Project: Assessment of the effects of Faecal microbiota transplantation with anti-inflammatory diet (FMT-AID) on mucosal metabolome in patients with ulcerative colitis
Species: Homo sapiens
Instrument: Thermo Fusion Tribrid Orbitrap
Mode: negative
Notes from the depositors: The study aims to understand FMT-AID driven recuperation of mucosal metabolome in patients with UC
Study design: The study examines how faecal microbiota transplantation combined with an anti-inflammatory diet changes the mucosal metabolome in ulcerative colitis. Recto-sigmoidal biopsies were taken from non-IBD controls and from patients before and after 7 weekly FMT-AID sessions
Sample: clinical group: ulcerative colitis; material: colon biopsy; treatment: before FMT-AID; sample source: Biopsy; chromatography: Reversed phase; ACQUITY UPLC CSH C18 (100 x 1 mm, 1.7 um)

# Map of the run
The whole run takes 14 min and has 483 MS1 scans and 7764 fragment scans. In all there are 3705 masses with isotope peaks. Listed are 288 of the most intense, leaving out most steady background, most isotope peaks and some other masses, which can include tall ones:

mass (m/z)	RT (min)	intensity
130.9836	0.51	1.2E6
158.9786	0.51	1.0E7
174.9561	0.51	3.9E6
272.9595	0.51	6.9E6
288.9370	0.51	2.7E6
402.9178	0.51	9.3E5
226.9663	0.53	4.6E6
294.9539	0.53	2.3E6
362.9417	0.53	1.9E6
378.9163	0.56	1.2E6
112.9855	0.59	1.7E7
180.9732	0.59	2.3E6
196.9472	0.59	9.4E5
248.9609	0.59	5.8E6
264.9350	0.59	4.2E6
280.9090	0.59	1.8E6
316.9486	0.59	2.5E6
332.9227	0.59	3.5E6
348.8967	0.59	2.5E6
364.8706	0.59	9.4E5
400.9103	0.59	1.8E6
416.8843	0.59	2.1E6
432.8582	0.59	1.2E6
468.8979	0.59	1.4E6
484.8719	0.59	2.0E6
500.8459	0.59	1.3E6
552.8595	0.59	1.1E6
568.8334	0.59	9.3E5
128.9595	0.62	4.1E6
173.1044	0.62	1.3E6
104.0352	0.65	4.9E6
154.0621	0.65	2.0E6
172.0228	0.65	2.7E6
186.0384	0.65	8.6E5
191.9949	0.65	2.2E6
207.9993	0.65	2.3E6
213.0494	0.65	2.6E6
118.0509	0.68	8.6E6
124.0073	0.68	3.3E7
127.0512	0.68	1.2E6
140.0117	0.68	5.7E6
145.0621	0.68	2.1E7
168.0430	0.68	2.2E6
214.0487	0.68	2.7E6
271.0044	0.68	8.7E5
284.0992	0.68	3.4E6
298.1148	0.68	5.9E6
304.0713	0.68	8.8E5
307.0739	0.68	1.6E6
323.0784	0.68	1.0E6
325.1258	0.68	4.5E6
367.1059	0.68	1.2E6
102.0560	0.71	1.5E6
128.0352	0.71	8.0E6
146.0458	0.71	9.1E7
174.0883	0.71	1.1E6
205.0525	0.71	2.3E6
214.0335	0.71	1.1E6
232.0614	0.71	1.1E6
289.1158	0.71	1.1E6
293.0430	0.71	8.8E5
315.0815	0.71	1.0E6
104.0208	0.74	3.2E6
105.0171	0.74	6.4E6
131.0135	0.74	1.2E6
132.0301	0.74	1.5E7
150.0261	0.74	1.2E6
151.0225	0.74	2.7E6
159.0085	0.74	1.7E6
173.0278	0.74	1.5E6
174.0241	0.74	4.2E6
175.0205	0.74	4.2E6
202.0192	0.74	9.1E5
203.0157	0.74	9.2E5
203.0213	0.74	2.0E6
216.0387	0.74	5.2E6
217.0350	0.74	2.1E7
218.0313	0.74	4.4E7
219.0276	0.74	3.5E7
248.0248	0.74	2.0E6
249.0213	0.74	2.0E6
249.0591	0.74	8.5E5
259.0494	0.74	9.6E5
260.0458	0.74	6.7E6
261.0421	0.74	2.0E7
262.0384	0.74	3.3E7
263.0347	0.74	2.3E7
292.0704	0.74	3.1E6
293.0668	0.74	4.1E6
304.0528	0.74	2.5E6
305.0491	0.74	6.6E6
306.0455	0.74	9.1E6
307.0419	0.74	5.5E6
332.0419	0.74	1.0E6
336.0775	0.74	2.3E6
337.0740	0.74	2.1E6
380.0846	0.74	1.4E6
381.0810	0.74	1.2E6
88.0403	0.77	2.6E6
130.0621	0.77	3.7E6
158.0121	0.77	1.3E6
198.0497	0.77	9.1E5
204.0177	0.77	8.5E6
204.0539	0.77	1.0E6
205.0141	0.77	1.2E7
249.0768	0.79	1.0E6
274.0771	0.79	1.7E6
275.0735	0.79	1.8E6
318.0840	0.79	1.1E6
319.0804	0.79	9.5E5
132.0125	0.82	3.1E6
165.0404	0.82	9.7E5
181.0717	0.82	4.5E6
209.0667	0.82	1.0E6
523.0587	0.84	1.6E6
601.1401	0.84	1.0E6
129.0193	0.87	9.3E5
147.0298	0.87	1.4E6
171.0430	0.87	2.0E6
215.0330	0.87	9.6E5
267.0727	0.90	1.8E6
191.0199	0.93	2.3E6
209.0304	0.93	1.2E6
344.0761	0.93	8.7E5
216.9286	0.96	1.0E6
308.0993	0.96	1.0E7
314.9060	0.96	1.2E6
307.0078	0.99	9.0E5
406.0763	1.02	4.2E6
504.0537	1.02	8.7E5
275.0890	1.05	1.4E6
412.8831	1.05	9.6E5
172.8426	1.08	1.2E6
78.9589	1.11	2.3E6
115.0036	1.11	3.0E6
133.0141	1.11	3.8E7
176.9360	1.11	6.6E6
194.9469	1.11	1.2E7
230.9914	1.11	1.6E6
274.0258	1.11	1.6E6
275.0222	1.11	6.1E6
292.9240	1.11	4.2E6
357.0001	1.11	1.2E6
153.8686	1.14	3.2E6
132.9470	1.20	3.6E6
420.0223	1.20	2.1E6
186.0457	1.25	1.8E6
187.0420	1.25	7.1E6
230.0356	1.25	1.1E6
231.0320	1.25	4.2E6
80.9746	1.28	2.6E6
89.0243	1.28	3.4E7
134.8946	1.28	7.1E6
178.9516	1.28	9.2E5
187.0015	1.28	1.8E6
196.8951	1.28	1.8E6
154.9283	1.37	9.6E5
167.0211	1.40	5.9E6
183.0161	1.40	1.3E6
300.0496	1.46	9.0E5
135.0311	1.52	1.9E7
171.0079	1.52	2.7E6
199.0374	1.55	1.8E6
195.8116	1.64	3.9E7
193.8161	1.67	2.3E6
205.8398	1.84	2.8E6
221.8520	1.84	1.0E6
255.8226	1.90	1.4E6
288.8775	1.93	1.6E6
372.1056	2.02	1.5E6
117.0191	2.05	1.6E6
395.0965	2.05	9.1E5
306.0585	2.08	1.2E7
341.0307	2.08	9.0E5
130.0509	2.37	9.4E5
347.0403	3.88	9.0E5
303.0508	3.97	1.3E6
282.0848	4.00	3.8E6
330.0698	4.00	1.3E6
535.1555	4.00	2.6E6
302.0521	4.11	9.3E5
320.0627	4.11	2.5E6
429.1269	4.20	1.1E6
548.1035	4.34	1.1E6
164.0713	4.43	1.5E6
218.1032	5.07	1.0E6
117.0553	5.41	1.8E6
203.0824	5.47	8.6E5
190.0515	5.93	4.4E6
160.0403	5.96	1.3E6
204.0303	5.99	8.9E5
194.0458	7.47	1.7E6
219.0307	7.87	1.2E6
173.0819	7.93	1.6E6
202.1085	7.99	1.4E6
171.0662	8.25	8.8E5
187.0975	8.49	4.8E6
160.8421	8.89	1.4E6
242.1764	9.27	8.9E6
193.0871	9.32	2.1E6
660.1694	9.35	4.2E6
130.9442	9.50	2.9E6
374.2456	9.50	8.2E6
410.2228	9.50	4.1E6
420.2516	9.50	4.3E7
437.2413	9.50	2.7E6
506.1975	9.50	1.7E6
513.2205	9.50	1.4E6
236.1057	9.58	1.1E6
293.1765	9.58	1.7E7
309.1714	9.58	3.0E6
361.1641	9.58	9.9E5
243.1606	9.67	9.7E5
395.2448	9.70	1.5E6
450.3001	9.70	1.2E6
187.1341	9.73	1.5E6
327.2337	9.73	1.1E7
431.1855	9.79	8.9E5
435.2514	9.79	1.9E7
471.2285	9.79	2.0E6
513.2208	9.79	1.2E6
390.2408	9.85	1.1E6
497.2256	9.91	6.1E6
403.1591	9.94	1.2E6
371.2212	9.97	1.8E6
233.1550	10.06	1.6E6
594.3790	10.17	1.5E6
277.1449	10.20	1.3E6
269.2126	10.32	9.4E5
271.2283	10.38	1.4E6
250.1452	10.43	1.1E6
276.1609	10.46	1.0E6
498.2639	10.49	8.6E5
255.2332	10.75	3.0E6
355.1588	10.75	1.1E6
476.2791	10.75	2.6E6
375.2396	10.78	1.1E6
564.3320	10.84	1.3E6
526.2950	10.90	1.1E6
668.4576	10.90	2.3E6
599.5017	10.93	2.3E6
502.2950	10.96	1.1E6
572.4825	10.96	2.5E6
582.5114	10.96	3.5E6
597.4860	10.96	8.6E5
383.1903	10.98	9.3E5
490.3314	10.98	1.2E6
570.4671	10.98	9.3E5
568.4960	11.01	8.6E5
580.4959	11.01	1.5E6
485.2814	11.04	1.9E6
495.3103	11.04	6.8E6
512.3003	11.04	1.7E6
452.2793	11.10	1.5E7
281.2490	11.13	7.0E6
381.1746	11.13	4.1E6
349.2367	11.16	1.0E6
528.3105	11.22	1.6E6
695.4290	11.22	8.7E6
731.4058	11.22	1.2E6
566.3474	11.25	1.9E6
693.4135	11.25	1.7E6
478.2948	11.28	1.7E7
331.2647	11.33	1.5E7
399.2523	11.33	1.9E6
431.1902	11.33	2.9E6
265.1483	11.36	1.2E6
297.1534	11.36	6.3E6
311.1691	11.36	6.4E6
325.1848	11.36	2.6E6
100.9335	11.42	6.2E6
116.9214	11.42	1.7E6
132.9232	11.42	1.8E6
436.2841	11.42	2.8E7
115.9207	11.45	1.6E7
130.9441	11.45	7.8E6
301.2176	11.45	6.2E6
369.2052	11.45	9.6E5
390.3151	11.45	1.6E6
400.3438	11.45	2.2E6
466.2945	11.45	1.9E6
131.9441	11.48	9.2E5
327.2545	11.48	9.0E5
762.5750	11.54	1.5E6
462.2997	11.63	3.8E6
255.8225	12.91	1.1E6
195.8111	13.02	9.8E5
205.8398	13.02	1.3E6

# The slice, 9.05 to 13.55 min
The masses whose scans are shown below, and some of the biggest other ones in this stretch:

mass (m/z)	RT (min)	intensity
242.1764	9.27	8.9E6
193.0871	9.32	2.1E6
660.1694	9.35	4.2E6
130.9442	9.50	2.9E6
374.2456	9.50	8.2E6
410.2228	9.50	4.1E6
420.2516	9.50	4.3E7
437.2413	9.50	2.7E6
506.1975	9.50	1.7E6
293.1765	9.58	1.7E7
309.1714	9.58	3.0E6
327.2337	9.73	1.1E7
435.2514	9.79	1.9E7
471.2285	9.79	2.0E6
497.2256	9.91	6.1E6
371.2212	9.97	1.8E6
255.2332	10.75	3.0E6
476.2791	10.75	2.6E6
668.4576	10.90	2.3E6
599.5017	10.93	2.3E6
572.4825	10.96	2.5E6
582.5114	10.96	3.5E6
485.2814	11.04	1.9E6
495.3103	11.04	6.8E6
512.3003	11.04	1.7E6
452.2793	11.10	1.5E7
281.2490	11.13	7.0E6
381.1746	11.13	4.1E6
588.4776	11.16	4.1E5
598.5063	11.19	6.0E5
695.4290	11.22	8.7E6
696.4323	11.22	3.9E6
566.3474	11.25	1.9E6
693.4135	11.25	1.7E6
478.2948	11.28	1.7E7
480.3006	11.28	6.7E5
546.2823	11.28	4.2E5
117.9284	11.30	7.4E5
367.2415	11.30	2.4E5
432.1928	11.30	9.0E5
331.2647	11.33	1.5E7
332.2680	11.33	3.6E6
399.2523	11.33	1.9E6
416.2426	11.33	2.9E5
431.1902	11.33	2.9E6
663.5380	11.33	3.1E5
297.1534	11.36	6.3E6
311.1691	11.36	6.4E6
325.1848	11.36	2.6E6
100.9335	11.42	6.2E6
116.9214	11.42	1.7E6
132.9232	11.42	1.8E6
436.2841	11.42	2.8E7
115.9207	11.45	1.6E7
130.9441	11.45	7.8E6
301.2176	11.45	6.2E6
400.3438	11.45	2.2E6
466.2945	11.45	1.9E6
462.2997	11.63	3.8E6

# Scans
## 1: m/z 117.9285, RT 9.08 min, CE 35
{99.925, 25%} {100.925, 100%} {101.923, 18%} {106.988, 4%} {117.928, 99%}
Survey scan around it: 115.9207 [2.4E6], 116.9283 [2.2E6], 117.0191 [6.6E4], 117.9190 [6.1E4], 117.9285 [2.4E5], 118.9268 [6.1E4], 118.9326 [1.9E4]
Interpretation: Likely inorganic or metal-containing ion. A better scan would help confirm this. (p = 0.78)

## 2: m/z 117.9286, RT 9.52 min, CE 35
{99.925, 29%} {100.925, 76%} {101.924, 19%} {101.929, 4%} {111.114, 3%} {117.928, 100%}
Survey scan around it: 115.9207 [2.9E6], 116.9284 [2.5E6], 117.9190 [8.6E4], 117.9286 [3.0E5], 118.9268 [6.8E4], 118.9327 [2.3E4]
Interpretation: Likely inorganic or metal-containing ion. A better scan would help confirm this. (p = 0.78)

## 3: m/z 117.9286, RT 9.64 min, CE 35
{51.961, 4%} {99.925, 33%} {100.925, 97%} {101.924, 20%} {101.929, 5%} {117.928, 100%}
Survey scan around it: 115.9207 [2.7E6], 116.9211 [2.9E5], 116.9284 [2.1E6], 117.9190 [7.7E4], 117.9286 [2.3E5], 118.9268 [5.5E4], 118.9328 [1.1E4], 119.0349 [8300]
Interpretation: Likely inorganic or metal-containing ion. A better scan would help confirm this. (p = 0.78)

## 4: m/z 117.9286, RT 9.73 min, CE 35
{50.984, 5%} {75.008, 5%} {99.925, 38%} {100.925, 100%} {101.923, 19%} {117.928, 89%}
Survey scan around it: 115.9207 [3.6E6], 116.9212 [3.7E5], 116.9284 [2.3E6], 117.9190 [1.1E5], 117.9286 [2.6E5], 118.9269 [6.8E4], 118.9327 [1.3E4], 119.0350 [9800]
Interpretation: Likely inorganic or metal-containing ion. A better scan would help confirm this. (p = 0.78)

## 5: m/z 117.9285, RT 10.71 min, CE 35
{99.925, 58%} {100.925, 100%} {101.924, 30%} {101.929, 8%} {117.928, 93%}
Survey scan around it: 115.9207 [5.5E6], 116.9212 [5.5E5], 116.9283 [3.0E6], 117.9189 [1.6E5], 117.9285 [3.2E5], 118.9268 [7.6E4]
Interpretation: Likely inorganic or metal-containing ion. A better scan would help confirm this. (p = 0.78)

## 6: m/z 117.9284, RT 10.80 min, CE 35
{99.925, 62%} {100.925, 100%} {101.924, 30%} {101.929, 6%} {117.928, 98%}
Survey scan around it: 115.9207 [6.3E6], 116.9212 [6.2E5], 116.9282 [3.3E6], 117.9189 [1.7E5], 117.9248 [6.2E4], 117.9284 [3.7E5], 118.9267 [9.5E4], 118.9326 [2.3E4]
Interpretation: Likely inorganic or metal-containing ion. A better scan would help confirm this. (p = 0.78)

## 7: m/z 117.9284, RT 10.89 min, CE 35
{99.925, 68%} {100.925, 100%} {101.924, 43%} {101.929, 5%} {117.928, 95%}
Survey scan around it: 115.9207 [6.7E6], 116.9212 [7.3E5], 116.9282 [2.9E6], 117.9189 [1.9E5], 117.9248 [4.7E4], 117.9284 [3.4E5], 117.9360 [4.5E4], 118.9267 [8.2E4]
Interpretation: Likely inorganic or metal-containing ion. A better scan would help confirm this. (p = 0.78)

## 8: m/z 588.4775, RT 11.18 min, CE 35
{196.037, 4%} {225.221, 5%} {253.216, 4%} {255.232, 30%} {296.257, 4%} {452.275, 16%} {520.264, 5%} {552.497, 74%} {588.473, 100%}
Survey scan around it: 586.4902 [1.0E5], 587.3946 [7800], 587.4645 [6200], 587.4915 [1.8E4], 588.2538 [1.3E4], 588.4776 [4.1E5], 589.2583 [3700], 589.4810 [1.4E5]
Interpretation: Losses from the precursor: HCl to 552.497. Tentative formulas, best first: C34H67ClNO4- 0.11. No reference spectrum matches.

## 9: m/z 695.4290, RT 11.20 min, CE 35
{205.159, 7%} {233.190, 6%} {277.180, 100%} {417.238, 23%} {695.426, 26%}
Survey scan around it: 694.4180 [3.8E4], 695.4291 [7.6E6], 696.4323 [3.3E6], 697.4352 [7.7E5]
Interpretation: The ion is C40H59N2O8-. (p = 1.00). Likely class: Carboxylic acids and derivatives.
Peaks: m/z 695.426 C40H59N2O8- precursor; m/z 417.238 C23H33N2O5-; m/z 277.180 C17H25O3-; m/z 233.190 C16H25O-; m/z 205.159 C14H21O-

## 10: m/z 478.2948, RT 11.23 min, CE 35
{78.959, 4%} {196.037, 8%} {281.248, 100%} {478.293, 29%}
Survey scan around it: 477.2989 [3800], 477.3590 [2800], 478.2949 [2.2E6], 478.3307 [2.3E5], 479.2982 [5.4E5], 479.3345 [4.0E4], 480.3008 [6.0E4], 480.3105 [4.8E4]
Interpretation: Level 3: LPE 18:1 | C23H46NO7P | [M-H]-.
Peaks: m/z 478.293 C23H45NO7P- precursor; m/z 281.248 C18H33O2-; m/z 196.037 C5H11NO5P-; m/z 78.959 O3P-

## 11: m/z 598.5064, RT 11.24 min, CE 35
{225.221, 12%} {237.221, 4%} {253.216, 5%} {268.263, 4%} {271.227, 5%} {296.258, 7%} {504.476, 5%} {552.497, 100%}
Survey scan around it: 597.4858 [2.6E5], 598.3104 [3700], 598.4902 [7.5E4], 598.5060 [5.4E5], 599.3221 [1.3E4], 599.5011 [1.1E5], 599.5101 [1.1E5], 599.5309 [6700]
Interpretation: Likely the lipid Cer 34:1;O3 (C34H67NO4, [M+HCOO]-). (p = 0.73).
Peaks: m/z 552.497 C34H66NO4-; m/z 504.476 C33H62NO2-; m/z 296.258 C18H34NO2-; m/z 271.227 C16H31O3-; m/z 268.263 C17H34NO-; m/z 253.216 C16H29O2-; m/z 237.221 C16H29O-; m/z 225.221 C15H29O-

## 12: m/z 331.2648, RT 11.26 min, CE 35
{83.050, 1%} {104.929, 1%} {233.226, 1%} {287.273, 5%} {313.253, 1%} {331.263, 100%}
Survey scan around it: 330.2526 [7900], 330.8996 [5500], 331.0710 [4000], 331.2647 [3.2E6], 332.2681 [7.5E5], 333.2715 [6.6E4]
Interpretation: The ion is C22H35O2-. (p = 1.00). Likely class: Fatty Acyls.
Peaks: m/z 331.263 C22H35O2- precursor; m/z 313.253 C22H33O-; m/z 287.273 C21H35-; m/z 233.226 C17H29-; m/z 83.050 C5H7O-

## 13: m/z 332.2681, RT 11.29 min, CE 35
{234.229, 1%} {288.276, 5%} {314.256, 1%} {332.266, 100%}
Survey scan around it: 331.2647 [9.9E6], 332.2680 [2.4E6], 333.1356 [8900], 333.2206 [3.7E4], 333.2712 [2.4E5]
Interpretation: The ion is C22H35O2-. What was isolated is the M+1 isotope of that ion.

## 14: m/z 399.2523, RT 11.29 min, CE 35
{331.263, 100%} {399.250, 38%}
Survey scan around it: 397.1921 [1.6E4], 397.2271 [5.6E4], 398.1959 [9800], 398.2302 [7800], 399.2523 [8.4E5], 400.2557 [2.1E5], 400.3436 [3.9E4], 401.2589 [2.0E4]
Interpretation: Elutes with scan 12, and the two masses fit one molecule, C22H36O2, as [M-H]- there and [M-H+HCOONa]- here. A weak lead: FA 22:4, C22H36O2, [M-H+HCOONa]-. Another ion of the same compound would help confirm this. (p = 0.70).
Peaks: m/z 399.250 C23H36NaO4- precursor; m/z 331.263 C22H35O2-

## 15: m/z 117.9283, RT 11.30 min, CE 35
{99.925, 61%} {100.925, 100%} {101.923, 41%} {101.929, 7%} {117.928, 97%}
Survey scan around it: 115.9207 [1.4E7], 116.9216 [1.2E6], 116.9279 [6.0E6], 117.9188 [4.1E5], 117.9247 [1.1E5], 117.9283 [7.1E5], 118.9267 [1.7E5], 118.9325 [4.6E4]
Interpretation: Likely inorganic or metal-containing ion. A better scan would help confirm this. (p = 0.77)

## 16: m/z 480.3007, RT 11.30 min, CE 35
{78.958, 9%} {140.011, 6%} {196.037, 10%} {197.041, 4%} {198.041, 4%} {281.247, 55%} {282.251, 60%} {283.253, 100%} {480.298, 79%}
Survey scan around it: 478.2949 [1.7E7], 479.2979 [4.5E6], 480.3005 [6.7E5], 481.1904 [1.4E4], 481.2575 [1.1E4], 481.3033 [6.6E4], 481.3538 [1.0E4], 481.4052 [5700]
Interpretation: The ion is C23H45NO7P-. What was isolated is the M+2 isotope of that ion.

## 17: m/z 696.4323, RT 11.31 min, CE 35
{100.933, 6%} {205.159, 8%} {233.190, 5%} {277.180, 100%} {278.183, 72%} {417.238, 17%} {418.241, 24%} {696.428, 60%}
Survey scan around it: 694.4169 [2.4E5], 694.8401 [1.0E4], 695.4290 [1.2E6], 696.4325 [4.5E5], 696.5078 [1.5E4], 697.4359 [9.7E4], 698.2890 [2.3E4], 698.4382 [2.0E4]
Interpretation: Likely Antioxidant 697, CC(C)(C)c1cc(CCC(=O)OCCNC(=O)C(=O)NCCOC(=O)CCc2cc(C(C)(C)C)c(O)c(C(C)(C)C)c2)cc(C(C)(C)C)c1O (C40H60N2O8, [M-H]-). (p = 0.73) Likely class: Carboxylic acids and derivatives. What was isolated is the M+1 isotope of that ion.

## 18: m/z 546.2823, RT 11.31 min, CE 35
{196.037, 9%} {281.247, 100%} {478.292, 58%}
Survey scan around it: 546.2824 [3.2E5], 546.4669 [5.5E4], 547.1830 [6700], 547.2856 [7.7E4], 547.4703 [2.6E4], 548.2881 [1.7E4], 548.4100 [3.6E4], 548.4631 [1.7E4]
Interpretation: Appears at about the same time as scan 10, and the two masses fit one molecule, C23H46NO7P, as [M-H]- there and [M-H+HCOONa]- here. So this ion is probably C24H46NNaO9P-.
Peaks: m/z 478.292 C23H45NO7P-; m/z 281.247 C18H33O2-

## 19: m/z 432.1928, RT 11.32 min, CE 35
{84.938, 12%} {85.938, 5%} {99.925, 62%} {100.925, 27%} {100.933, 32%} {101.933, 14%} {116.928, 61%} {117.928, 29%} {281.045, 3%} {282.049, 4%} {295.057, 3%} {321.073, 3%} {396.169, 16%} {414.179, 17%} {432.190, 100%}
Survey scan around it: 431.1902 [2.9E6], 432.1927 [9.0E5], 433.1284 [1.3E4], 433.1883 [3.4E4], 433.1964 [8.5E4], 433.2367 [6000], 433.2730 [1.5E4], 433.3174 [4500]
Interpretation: Losses from the precursor: H2O to 414.179, 2 H2O to 396.169. Formula: undetermined. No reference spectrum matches.

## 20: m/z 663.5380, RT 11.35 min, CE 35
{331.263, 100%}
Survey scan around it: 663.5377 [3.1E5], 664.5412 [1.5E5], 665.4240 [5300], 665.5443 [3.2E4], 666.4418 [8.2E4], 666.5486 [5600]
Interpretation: Comes out with scan 14, and together they fit one molecule, C22H36O2, as [M-H+HCOONa]- there and [2M-H]- here. That would make the ion C44H71O4-.
Peaks: m/z 331.263 C22H35O2-

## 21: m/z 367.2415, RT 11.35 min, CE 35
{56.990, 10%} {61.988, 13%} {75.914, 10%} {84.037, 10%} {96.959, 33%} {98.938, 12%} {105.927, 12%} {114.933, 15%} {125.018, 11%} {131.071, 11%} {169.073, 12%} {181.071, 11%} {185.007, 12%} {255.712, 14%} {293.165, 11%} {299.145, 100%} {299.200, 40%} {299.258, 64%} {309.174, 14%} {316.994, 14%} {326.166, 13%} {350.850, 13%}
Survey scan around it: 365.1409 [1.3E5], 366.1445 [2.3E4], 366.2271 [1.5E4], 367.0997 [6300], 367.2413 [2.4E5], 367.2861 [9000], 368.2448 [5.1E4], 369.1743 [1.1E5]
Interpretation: Appears at about the same time as scan 14, and together they fit one molecule, C22H36O2, as [M-H+HCOONa]- there and [M+Cl]- here. That would make the ion C22H36ClO2-.

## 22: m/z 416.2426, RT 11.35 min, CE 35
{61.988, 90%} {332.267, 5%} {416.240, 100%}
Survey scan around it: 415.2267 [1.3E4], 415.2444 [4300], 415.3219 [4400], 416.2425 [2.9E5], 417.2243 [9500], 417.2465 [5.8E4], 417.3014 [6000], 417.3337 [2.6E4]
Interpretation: Tentative formulas, best first: C17H39NO8P- 0.31. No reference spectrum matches.

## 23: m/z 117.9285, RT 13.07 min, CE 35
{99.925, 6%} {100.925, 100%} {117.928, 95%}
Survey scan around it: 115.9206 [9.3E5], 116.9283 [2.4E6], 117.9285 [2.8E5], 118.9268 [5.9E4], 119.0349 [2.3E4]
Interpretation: Likely inorganic or metal-containing ion. (p = 0.65)

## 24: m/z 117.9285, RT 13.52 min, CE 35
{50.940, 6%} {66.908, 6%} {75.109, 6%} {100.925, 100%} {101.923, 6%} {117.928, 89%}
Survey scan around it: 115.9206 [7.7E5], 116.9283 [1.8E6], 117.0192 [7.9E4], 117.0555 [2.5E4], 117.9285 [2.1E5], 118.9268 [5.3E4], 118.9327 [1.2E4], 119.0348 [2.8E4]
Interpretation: Likely inorganic or metal-containing ion. (p = 0.65)

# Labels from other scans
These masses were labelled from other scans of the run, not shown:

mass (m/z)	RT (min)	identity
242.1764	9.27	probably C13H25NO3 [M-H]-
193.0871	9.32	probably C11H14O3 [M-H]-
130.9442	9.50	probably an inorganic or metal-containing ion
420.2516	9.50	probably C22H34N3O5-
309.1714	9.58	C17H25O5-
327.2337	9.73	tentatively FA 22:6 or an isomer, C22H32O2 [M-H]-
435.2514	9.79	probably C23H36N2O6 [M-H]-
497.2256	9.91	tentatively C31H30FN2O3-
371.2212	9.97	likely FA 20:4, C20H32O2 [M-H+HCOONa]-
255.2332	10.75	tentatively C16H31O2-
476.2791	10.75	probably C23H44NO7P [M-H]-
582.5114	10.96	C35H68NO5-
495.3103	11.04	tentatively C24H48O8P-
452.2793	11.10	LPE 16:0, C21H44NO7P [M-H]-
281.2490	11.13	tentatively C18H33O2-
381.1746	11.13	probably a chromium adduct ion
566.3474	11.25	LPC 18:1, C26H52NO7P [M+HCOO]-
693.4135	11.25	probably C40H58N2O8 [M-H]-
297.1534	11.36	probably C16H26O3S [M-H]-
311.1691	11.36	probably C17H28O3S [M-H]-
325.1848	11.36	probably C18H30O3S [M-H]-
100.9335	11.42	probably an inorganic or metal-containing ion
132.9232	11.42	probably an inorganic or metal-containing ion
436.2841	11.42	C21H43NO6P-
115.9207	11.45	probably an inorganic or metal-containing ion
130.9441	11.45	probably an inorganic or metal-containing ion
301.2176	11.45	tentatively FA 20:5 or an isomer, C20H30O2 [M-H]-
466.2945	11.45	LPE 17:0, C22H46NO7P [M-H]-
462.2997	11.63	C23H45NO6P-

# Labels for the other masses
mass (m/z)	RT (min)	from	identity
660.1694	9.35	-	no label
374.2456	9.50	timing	probably [M-H]- of the molecule that gives 420.2516 (C21H33N3O3)
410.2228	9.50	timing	probably [M+Cl]- of the molecule that gives 420.2516 (C21H33N3O3)
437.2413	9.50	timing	probably [M+NO3]- of the molecule that gives 420.2516 (C21H33N3O3)
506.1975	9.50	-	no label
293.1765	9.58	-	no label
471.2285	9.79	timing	probably [M+Cl]- of the molecule that gives 435.2514 (C23H36N2O6)
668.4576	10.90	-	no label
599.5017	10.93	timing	probably [M+NO3]- of the molecule that gives 582.5114 (C34H67NO3)
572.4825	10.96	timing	probably [M+Cl]- of the molecule that gives 582.5114 (C34H67NO3)
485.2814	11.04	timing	probably [M+Cl]- of the molecule that gives 495.3103 (tentatively C23H47O6P)
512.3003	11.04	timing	probably [M+NO3]- of the molecule that gives 495.3103 (tentatively C23H47O6P)
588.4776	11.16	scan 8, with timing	probably [M+Cl]- of the molecule that gives 598.5063 (likely Cer 34:1;O3)
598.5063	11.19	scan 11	likely Cer 34:1;O3, C34H67NO4 [M+HCOO]-
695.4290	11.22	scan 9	C40H59N2O8-
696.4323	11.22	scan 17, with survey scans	probably an isotope peak of 695.4290
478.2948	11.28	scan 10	LPE 18:1, C23H46NO7P [M-H]-
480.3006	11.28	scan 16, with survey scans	probably an isotope peak of 478.2948
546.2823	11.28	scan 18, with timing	probably [M-H+HCOONa]- of the molecule that gives 478.2948 (LPE 18:1)
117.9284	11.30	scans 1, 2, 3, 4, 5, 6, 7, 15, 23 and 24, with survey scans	probably an isotope peak of 115.9207
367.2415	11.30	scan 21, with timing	probably [M+Cl]- of the molecule that gives 399.2523 (tentatively FA 22:4)
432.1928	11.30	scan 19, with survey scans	probably an isotope peak of 431.1902
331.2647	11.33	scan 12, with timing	probably [M-H]- of the molecule that gives 399.2523 (tentatively FA 22:4)
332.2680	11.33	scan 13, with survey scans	probably an isotope peak of 331.2647
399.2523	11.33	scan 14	tentatively FA 22:4, C22H36O2 [M-H+HCOONa]-
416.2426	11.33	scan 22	no label
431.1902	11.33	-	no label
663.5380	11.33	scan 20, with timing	probably [2M-H]- of the molecule that gives 399.2523 (tentatively FA 22:4)
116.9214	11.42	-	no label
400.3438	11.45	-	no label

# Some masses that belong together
- At 9.50 min, 4 masses probably come from one molecule, C21H33N3O3: 420.2516 [M+HCOO]-, 374.2456 [M-H]-, 410.2228 [M+Cl]- and 437.2413 [M+NO3]-.
- At 9.79 min, 2 masses probably come from one molecule, C23H36N2O6: 435.2514 [M-H]- and 471.2285 [M+Cl]-.
- At 10.96 min, 3 masses probably come from one molecule, C34H67NO3: 582.5114 [M+HCOO]-, 572.4825 [M+Cl]- and 599.5017 [M+NO3]-.
- At 11.04 min, 3 masses probably come from one molecule, C23H47O6P: 495.3103 [M+HCOO]-, 485.2814 [M+Cl]- and 512.3003 [M+NO3]-.
- At 11.19 min, 2 masses probably come from one molecule, likely Cer 34:1;O3 (C34H67NO4): 598.5063 [M+HCOO]- and 588.4776 [M+Cl]-.
- At 11.28 min, 2 masses probably come from one molecule, LPE 18:1 (C23H46NO7P): 478.2948 [M-H]- and 546.2823 [M-H+HCOONa]-.
- At 11.33 min, 4 masses probably come from one molecule, tentatively FA 22:4 (C22H36O2): 399.2523 [M-H+HCOONa]-, 331.2647 [M-H]-, 367.2415 [M+Cl]- and 663.5380 [2M-H]-.